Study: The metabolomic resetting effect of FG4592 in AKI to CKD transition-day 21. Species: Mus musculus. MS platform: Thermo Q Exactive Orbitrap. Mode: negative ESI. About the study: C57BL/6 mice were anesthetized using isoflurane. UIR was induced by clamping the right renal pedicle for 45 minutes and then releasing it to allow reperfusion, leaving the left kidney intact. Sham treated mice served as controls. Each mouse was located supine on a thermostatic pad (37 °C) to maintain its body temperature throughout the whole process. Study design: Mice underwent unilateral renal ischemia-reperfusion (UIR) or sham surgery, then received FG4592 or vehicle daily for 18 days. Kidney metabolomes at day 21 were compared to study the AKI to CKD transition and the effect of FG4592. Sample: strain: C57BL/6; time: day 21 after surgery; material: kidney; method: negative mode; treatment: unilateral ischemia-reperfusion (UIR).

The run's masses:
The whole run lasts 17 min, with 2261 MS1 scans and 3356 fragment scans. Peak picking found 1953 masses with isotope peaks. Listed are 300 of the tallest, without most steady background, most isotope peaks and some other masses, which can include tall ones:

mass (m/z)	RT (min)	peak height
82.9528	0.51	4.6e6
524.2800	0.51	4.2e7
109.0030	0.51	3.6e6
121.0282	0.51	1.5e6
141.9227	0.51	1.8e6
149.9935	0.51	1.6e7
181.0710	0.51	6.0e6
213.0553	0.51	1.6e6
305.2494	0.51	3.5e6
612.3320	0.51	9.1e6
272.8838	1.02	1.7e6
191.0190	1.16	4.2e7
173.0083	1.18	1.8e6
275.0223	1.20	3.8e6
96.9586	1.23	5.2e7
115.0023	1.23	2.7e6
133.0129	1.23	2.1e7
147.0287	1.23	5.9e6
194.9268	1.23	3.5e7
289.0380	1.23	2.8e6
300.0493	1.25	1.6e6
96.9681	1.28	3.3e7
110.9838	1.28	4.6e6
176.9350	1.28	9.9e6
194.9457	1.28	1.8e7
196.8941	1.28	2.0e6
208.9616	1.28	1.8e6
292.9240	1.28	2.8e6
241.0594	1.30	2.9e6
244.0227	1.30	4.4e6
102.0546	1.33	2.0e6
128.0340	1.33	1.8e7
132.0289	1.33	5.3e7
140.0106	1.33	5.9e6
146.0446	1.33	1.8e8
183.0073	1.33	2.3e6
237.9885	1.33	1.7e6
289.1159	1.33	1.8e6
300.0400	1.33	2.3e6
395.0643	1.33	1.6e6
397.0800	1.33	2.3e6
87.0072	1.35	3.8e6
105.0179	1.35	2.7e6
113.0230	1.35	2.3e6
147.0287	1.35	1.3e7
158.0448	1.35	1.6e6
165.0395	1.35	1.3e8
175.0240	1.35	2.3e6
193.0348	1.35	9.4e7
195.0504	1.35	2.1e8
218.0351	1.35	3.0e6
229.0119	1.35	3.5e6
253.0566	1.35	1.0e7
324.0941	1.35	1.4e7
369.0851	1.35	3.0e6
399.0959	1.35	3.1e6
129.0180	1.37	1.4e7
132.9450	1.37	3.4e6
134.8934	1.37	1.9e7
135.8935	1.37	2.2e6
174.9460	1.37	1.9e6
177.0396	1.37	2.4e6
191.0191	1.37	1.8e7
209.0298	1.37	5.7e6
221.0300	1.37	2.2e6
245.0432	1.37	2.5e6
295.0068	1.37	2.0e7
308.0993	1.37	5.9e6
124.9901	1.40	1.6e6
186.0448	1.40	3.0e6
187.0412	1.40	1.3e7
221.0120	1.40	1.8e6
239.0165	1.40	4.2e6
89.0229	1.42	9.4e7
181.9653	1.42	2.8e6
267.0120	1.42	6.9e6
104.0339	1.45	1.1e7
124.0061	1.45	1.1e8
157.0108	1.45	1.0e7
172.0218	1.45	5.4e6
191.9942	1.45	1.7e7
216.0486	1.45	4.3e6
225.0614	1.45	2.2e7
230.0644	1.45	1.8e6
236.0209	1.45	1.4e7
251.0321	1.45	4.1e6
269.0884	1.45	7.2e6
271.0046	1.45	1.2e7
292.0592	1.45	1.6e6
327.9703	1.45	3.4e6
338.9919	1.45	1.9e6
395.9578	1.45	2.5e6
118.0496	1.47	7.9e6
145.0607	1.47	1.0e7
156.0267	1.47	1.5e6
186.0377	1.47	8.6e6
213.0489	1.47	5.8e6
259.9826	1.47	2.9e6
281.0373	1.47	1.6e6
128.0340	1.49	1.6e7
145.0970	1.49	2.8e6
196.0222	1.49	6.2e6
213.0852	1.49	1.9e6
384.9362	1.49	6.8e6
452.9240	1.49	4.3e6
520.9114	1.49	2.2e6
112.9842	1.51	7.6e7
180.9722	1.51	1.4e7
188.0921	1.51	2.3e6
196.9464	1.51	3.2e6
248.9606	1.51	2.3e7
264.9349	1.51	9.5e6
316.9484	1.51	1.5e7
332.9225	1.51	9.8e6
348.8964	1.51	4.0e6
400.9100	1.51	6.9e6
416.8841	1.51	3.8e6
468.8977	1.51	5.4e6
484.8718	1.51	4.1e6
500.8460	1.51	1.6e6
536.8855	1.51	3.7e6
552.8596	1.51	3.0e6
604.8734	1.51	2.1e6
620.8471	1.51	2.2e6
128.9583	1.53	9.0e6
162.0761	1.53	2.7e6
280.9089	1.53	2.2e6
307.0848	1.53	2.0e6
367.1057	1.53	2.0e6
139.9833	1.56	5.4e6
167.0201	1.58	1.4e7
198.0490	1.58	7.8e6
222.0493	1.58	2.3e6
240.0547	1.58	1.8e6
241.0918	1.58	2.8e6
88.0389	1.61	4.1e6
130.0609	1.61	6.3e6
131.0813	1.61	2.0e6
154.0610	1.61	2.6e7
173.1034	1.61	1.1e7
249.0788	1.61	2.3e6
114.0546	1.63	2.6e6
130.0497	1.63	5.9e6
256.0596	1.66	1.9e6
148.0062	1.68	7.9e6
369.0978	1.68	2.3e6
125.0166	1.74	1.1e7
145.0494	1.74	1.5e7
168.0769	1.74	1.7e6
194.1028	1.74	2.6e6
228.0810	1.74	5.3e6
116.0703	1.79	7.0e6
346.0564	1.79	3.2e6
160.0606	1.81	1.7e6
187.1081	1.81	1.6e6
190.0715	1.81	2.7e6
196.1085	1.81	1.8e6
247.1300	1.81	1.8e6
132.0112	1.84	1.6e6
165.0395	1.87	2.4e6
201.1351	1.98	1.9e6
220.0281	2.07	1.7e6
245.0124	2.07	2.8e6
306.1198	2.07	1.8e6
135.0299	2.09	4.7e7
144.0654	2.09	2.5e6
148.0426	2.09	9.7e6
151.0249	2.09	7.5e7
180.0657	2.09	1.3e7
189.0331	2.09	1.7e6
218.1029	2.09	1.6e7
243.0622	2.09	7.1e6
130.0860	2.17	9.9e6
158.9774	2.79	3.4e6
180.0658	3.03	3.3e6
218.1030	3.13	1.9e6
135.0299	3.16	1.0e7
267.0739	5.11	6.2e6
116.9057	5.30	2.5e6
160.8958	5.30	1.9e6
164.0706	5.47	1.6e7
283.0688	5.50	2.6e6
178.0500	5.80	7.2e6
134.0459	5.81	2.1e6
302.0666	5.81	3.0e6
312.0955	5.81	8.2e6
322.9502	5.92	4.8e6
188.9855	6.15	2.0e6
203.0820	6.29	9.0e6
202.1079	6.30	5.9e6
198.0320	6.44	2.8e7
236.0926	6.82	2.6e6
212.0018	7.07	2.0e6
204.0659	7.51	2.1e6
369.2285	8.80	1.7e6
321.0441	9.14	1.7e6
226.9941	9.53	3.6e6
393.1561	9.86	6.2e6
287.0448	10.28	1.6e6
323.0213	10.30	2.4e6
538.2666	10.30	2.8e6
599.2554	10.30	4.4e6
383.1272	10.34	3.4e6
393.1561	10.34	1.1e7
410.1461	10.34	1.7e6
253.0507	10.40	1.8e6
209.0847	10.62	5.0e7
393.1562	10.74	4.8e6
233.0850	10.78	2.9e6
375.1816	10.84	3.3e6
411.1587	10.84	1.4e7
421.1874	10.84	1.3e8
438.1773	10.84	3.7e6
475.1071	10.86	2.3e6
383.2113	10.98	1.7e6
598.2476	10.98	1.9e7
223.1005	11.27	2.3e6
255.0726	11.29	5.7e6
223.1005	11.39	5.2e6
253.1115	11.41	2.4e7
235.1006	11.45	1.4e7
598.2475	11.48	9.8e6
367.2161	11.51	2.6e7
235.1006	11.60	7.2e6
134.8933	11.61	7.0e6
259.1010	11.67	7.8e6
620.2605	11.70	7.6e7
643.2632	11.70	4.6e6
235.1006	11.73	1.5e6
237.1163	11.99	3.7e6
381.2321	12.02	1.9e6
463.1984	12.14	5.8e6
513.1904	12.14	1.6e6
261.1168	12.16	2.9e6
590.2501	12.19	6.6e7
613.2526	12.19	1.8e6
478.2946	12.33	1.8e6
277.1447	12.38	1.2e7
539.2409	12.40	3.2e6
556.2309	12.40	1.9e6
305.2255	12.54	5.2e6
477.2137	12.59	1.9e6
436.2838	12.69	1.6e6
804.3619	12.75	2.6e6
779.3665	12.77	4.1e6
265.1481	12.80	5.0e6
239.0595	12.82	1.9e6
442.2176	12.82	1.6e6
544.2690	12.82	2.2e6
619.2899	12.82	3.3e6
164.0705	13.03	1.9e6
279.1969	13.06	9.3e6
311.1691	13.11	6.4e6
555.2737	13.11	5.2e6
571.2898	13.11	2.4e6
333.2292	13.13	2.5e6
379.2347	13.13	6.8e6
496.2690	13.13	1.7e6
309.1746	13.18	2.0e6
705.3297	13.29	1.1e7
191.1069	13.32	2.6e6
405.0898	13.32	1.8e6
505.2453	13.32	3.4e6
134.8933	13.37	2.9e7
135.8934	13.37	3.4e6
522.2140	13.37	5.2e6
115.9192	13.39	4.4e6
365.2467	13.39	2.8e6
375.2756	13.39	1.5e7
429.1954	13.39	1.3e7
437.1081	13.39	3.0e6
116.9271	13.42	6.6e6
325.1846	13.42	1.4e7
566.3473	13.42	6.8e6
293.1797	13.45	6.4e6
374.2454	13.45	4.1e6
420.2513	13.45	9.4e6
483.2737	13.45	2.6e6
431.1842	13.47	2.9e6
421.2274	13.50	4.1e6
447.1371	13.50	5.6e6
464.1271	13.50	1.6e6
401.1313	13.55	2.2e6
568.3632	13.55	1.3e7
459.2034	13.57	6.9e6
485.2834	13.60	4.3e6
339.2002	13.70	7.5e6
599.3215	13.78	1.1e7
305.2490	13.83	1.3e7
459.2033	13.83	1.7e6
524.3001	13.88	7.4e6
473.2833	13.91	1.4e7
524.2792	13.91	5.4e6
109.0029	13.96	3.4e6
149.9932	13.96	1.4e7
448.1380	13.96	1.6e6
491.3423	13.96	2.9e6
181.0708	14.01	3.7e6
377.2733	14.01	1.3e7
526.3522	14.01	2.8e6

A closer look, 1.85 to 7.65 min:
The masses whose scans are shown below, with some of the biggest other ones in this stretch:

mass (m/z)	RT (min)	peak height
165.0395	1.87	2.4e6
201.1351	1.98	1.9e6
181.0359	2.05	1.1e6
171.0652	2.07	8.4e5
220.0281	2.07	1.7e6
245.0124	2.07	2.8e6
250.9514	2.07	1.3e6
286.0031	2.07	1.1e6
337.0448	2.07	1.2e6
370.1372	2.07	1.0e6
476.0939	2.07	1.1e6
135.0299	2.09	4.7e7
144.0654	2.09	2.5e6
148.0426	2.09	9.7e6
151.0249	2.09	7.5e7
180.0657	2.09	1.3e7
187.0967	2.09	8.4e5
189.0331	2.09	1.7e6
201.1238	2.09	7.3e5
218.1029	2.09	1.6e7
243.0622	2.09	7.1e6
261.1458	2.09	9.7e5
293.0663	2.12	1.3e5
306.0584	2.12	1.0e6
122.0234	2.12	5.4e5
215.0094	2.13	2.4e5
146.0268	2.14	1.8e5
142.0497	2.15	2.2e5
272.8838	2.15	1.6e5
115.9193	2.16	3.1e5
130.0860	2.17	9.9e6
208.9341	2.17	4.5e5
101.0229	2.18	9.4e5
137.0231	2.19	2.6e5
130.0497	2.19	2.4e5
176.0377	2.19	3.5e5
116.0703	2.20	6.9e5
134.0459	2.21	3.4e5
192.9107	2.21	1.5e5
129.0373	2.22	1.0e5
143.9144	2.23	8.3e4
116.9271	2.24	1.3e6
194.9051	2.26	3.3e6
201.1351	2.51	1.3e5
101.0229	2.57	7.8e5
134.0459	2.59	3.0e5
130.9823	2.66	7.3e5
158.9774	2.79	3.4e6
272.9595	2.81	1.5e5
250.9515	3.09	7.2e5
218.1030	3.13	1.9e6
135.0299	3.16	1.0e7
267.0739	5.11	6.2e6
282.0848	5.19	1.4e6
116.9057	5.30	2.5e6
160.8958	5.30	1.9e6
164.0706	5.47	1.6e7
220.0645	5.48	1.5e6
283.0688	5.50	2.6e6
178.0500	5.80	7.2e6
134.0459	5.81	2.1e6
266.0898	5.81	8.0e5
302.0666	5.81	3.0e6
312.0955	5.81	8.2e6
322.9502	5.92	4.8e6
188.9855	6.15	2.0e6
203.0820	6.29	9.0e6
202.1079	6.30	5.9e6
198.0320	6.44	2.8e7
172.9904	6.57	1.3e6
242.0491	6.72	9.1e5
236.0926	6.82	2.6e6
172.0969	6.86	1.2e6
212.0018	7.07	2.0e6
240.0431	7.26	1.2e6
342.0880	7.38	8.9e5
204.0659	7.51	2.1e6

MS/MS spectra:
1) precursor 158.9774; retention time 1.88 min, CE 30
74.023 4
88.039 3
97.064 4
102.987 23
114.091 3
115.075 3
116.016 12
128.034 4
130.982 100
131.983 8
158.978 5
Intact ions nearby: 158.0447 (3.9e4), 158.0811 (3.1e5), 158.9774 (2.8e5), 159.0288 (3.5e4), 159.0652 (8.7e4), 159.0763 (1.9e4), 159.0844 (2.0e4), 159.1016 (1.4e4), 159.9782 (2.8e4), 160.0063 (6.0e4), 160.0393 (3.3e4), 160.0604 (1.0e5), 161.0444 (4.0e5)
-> Likely magnesium adduct ion: MgC3H3O6-.

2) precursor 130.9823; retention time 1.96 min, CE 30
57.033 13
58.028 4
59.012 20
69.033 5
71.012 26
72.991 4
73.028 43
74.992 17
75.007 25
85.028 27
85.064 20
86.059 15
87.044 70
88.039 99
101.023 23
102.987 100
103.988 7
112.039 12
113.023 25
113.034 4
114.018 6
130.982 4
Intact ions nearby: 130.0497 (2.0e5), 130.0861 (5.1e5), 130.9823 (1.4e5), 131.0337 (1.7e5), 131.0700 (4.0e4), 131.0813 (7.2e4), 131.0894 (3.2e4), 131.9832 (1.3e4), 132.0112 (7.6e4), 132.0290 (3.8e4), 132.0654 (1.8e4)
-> Precursor loses CO to 102.987. No confident formula. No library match. The spectrum may be mixed.

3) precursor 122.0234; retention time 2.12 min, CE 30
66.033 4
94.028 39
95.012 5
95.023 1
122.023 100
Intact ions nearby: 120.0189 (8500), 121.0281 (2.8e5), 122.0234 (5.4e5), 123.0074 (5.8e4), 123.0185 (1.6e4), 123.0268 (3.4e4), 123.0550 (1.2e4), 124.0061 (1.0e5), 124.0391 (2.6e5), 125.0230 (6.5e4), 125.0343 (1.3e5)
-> Likely formula C6H5NO2 ([M-H]-, ion C6H4NO2-).
Peaks: 66.033 C4H4N- (loss of C2O2) | 94.028 C5H4NO- (loss of CO) | 95.012 C5H3O2- (loss of HCN) | 122.023 precursor

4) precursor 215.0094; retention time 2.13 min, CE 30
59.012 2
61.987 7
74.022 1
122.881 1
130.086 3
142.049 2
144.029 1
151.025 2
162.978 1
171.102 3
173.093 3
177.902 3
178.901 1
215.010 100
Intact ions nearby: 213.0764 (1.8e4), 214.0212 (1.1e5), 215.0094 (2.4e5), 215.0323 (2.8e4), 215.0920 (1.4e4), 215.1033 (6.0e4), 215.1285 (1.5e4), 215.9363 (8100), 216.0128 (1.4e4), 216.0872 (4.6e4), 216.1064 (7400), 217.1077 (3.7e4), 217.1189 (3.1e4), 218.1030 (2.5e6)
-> Small ions: 74.022 C2H4NO2-, 59.012 C2H3O2-. Often a marker: 74.022 (glycinate); isomers are possible. No confident formula. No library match.

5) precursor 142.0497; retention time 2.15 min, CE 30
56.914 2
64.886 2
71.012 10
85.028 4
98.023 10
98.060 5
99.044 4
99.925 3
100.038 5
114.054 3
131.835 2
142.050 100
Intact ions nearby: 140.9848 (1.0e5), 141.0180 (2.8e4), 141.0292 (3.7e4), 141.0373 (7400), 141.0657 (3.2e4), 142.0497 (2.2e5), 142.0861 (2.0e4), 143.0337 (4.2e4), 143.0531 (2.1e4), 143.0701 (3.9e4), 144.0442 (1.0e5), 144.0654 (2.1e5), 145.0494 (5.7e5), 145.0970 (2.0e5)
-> Likely formula C6H9NO3 ([M-H]-, ion C6H8NO3-). This scan alone may not settle the call.
Peaks: 71.012 C3H3O2- (loss of C3H5NO) | 85.028 C4H5O2- (loss of C2H3NO) | 98.023 C4H4NO2- (loss of C2H4O) | 98.060 C5H8NO- (loss of CO2) | 99.044 C5H7O2- (loss of HNCO) | 100.038 C4H6NO2- (loss of C2H2O) | 114.054 C5H8NO2- (loss of CO) | 142.050 precursor

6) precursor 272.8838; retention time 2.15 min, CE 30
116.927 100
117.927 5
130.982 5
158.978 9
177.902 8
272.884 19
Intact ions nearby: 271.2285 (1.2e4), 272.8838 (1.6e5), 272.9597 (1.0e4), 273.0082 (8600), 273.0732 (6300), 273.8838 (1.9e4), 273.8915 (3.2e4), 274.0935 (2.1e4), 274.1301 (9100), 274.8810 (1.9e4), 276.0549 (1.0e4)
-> Likely inorganic or metal-containing ion.

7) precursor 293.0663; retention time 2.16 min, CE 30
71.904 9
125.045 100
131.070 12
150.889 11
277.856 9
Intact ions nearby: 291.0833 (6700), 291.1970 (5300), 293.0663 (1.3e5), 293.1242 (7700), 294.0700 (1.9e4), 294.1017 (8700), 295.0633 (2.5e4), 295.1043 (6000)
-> Candidate ion formulas, none certain: C14H13O7- 0.56. Top candidate: [M-H]- of C14H14O7. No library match.

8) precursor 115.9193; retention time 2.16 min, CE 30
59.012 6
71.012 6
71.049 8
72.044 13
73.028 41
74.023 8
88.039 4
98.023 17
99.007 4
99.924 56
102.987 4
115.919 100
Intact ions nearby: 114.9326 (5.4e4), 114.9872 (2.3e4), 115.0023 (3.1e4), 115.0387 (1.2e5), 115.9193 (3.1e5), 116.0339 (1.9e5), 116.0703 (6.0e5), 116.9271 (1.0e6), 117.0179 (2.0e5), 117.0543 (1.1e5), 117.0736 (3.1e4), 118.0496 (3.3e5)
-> No confident formula. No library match. The spectrum may be mixed.

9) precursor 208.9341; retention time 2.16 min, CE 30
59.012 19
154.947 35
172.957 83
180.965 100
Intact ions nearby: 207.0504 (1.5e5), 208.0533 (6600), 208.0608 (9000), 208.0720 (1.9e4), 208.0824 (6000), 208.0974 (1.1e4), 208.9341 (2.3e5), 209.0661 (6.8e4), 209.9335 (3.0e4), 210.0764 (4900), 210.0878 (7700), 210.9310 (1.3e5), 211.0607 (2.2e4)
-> Likely inorganic or metal-containing ion.

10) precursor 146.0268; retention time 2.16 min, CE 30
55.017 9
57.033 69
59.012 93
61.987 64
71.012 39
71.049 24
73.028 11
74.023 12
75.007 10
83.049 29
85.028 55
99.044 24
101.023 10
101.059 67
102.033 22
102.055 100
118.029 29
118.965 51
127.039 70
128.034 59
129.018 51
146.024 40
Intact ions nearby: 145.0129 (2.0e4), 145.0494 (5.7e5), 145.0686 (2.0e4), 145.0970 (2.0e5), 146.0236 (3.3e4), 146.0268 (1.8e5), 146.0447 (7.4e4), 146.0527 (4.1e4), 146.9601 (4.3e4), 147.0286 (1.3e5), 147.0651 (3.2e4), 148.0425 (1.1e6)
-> Small ions: 74.023 C2H4NO2-, 73.028 C3H5O2-, 71.012 C3H3O2-, 59.012 C2H3O2-, 57.033 C3H5O-, 55.017 C3H3O-. No confident formula. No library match.

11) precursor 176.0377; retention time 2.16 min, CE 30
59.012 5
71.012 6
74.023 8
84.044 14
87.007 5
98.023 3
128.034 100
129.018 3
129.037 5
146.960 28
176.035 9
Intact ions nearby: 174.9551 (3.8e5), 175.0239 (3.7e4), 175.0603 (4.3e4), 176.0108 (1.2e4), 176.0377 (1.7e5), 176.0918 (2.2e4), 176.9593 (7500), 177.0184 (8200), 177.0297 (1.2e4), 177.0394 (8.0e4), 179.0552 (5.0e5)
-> Precursor loses CH4S to 128.034. Small ions: 74.023 C2H4NO2-, 71.012 C3H3O2-, 59.012 C2H3O2-. No confident formula. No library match.

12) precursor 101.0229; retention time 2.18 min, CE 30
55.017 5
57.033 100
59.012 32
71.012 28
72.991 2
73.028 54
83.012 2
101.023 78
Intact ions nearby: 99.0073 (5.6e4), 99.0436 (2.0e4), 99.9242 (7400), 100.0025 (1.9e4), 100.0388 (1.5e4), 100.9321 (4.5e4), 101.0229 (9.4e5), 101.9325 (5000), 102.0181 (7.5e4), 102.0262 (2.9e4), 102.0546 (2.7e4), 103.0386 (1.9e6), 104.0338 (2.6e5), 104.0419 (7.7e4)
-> Composition C4H5O3-; not identified further. This scan alone may not settle the call.
Peaks: 55.017 C3H3O- (loss of CH2O2) | 57.033 C3H5O- (loss of CO2) | 59.012 C2H3O2- (loss of C2H2O) | 71.012 C3H3O2- (loss of CH2O) | 73.028 C3H5O2- (loss of CO) | 101.023 precursor

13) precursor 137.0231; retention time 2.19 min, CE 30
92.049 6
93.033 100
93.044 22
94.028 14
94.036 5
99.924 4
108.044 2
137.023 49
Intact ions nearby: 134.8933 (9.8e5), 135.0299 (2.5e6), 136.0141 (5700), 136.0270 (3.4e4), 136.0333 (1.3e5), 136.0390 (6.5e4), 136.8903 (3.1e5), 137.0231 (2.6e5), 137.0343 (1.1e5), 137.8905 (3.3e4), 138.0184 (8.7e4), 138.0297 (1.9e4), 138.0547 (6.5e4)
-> Precursor loses CO2 to 93.033. Candidate ion formulas, none certain: C7H5O3- 0.74. Top candidate: [M-H]- of C7H6O3. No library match. The spectrum may be mixed.

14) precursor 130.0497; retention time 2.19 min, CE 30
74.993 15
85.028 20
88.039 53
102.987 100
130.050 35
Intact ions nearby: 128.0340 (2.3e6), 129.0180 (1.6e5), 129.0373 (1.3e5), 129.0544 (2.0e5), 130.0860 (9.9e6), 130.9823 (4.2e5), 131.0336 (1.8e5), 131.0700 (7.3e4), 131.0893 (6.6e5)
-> Ion formula probably C5H8NO3-. The spectrum may be mixed.

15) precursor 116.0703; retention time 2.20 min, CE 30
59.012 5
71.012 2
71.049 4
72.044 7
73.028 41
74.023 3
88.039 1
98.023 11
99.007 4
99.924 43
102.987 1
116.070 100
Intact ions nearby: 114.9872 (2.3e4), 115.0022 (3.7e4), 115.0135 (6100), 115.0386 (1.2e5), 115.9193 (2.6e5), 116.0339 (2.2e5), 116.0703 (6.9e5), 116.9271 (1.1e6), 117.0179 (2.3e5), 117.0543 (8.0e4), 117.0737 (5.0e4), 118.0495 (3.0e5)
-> Likely formula C5H11NO2 ([M-H]-, ion C5H10NO2-).

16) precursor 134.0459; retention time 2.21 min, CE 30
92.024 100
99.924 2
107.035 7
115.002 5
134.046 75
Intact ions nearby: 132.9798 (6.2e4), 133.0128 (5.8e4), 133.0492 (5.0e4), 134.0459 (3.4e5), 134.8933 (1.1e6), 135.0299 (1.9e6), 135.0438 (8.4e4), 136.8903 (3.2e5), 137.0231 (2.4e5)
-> Composition C5H4N5-; not identified further.
Peaks: 92.024 C4H2N3- (loss of CH2N2) | 107.035 C4H3N4- (loss of HCN) | 134.046 precursor

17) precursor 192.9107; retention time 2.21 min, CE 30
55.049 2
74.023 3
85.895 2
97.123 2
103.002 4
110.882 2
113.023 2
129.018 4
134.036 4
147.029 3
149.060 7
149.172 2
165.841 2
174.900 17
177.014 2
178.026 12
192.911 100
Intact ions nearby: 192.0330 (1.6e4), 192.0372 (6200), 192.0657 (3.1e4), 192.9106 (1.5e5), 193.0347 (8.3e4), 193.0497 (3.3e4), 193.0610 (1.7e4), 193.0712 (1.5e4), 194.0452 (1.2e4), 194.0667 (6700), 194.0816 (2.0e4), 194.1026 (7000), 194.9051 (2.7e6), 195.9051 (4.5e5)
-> Precursor loses H2O to 174.900. No confident formula. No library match. The spectrum may be mixed.

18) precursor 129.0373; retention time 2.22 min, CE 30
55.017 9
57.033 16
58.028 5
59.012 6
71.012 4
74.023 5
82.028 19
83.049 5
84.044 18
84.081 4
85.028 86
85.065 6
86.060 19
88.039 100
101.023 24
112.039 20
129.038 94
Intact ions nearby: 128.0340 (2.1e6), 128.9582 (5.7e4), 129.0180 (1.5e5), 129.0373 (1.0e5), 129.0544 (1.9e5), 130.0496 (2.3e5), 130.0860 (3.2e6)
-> Likely formula C5H7NO3 ([M-H]-, ion C5H6NO3-). What was isolated is the M+1 isotope of that ion. The spectrum may be mixed.

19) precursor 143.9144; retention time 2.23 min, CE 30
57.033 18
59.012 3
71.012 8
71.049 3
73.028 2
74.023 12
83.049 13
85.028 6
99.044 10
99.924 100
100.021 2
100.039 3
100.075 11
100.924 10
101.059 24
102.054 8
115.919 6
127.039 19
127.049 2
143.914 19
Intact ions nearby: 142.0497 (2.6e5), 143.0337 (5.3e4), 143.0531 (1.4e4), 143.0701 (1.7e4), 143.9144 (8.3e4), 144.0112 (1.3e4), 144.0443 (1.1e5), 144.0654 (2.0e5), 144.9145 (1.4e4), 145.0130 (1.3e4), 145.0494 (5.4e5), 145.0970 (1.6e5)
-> Precursor loses CO2 to 99.924. No confident formula. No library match. The spectrum may be mixed.

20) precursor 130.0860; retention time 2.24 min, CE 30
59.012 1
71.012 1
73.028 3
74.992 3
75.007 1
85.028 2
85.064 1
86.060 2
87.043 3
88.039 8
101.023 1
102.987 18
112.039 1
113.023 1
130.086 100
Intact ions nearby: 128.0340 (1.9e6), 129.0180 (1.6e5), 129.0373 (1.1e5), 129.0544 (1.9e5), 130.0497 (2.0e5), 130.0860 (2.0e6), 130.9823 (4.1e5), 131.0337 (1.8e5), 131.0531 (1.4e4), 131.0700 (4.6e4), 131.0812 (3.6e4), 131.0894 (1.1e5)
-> Likely formula C6H13NO2 ([M-H]-, ion C6H12NO2-).

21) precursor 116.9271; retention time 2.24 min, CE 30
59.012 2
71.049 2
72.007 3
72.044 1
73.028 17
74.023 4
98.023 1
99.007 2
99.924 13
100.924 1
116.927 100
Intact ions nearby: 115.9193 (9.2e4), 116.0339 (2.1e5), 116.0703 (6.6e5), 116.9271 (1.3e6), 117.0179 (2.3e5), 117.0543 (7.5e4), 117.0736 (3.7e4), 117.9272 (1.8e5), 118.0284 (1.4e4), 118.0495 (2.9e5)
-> No confident formula. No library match.

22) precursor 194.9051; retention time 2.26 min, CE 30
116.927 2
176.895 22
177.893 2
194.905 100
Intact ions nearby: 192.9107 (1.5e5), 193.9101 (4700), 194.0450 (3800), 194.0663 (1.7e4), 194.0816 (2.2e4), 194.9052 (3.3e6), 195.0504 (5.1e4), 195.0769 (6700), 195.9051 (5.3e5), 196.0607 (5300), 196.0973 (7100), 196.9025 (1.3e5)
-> Likely inorganic or metal-containing ion.

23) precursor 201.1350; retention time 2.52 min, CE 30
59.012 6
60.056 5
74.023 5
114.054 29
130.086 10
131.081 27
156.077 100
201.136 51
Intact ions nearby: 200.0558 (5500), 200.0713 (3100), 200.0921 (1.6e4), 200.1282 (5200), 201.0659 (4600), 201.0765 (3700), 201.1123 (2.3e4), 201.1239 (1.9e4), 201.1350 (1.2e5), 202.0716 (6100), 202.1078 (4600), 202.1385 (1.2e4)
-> Likely formula C8H18N4O2 ([M-H]-, ion C8H17N4O2-).
Peaks: 59.012 C2H3O2- (loss of C6H14N4) | 74.023 C2H4NO2- (loss of C6H13N3) | 114.054 C5H8NO2- (loss of C3H9N3) | 130.086 C6H12NO2- (loss of C2H5N3) | 131.081 C5H11N2O2- (loss of C3H6N2) | 156.077 C6H10N3O2- (loss of C2H7N) | 201.136 precursor
Possible structures for C8H18N4O2 [M-H]- (probability): 0.14 N,N-dimethylarginine, [H]N=C(NCCCC(N)C(=O)O)N(C)C | 0.86 other

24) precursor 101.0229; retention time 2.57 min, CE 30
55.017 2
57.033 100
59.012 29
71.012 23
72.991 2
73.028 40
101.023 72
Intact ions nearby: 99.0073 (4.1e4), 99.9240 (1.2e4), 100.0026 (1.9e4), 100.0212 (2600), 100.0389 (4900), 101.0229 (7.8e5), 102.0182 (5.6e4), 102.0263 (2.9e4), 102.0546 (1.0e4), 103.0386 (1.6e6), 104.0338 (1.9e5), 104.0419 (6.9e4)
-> Composition C4H5O3-; not identified further.
Peaks: 57.033 C3H5O- (loss of CO2) | 59.012 C2H3O2- (loss of C2H2O) | 71.012 C3H3O2- (loss of CH2O) | 73.028 C3H5O2- (loss of CO) | 101.023 precursor

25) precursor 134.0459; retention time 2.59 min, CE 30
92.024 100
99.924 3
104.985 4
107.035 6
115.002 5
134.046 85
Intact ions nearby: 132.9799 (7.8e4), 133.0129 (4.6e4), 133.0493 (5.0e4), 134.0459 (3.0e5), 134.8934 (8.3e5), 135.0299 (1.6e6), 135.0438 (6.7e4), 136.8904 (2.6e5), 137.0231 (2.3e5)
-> Composition C5H4N5-; not identified further.
Peaks: 92.024 C4H2N3- (loss of CH2N2) | 107.035 C4H3N4- (loss of HCN) | 134.046 precursor

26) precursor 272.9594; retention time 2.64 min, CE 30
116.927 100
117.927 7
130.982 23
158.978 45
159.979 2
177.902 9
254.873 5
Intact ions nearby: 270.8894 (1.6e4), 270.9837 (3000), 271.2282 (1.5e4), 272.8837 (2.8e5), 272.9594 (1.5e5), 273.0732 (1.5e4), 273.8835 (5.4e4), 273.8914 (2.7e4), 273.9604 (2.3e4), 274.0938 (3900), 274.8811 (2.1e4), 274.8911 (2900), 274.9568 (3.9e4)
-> Likely inorganic or metal-containing ion. The spectrum may be mixed.

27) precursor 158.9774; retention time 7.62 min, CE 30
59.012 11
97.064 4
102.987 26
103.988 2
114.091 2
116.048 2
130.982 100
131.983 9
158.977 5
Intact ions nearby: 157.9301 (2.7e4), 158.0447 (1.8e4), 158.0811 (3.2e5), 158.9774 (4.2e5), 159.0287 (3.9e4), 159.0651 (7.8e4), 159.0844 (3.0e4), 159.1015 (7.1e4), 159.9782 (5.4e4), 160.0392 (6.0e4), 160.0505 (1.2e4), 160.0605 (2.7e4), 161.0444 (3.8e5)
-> Likely magnesium adduct ion: MgC3H3O6-.

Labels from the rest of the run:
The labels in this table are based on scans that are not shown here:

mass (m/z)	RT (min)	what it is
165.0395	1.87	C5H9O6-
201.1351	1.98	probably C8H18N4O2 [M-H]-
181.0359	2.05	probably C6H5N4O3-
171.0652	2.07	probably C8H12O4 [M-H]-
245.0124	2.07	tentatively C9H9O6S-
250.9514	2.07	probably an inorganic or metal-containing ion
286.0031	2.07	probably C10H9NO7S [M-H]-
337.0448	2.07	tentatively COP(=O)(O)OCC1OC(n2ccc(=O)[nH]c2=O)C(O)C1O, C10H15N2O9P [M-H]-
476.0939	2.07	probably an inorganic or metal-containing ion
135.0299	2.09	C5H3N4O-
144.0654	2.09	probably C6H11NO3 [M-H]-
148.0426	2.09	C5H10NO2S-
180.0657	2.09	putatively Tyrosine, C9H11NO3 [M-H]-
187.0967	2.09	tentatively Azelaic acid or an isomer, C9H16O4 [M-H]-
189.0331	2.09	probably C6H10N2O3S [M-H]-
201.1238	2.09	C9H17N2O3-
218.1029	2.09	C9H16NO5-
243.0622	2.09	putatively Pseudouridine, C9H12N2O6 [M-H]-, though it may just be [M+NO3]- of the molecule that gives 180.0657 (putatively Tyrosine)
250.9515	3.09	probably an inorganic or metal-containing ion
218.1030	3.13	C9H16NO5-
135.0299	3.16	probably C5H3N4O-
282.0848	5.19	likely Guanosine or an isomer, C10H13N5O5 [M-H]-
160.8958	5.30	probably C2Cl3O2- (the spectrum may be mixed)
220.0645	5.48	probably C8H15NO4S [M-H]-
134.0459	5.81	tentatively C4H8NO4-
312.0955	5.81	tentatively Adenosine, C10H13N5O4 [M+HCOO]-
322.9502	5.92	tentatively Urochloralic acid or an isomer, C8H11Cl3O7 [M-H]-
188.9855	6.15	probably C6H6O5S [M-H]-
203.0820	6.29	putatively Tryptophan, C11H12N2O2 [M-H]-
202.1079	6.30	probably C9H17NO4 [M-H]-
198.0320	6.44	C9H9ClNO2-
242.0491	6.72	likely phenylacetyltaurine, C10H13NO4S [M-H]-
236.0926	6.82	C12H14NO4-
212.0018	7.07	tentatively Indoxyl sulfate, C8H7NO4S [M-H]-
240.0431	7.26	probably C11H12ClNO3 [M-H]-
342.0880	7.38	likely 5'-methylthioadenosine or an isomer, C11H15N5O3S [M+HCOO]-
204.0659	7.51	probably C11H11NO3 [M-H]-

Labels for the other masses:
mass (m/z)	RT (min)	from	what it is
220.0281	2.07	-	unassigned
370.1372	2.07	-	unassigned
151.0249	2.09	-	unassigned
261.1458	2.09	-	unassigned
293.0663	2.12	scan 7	unassigned
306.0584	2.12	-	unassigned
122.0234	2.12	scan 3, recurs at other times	probably C6H5NO2 [M-H]- (perhaps background, or a peak's tail)
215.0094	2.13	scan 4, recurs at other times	unassigned (perhaps background, or a peak's tail)
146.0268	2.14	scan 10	unassigned
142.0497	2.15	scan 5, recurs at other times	probably C6H9NO3 [M-H]- (perhaps background, or a peak's tail)
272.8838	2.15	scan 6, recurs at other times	probably an inorganic or metal-containing ion (perhaps background, or a peak's tail)
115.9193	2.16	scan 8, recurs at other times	unassigned (perhaps background, or a peak's tail)
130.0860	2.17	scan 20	probably C6H13NO2 [M-H]-
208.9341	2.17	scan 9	probably an inorganic or metal-containing ion
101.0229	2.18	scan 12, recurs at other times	probably C4H5O3- (perhaps background, or a peak's tail)
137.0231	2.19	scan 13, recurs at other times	unassigned (perhaps background, or a peak's tail)
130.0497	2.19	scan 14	tentatively C5H8NO3- (the spectrum may be mixed)
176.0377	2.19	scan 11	unassigned
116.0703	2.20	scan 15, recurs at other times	probably C5H11NO2 [M-H]- (perhaps background, or a peak's tail)
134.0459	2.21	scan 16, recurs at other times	C5H4N5- (perhaps background, or a peak's tail)
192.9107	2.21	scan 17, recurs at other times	unassigned (perhaps background, or a peak's tail)
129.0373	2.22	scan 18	perhaps an isotope peak of C5H6NO3-
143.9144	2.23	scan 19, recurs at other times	unassigned (perhaps background, or a peak's tail)
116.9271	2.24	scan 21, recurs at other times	unassigned (perhaps background, or a peak's tail)
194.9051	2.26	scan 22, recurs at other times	probably an inorganic or metal-containing ion (perhaps background, or a peak's tail)
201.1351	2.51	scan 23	probably C8H18N4O2 [M-H]-
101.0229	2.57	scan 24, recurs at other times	C4H5O3- (perhaps background, or a peak's tail)
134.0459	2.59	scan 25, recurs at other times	C5H4N5- (perhaps background, or a peak's tail)
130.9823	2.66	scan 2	unassigned
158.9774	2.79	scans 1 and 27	probably a magnesium adduct ion
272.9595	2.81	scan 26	probably an inorganic or metal-containing ion
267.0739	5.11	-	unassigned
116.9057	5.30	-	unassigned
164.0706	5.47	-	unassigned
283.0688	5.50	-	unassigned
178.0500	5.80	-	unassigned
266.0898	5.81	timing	probably [M-H]- of the molecule that gives 312.0955 (tentatively Adenosine)
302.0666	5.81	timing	probably [M+Cl]- of the molecule that gives 312.0955 (tentatively Adenosine)
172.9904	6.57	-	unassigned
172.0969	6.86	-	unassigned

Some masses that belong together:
- At 5.81 min, 3 masses probably come from one molecule, tentatively Adenosine (C10H13N5O4): 312.0955 [M+HCOO]-, 266.0898 [M-H]- and 302.0666 [M+Cl]-.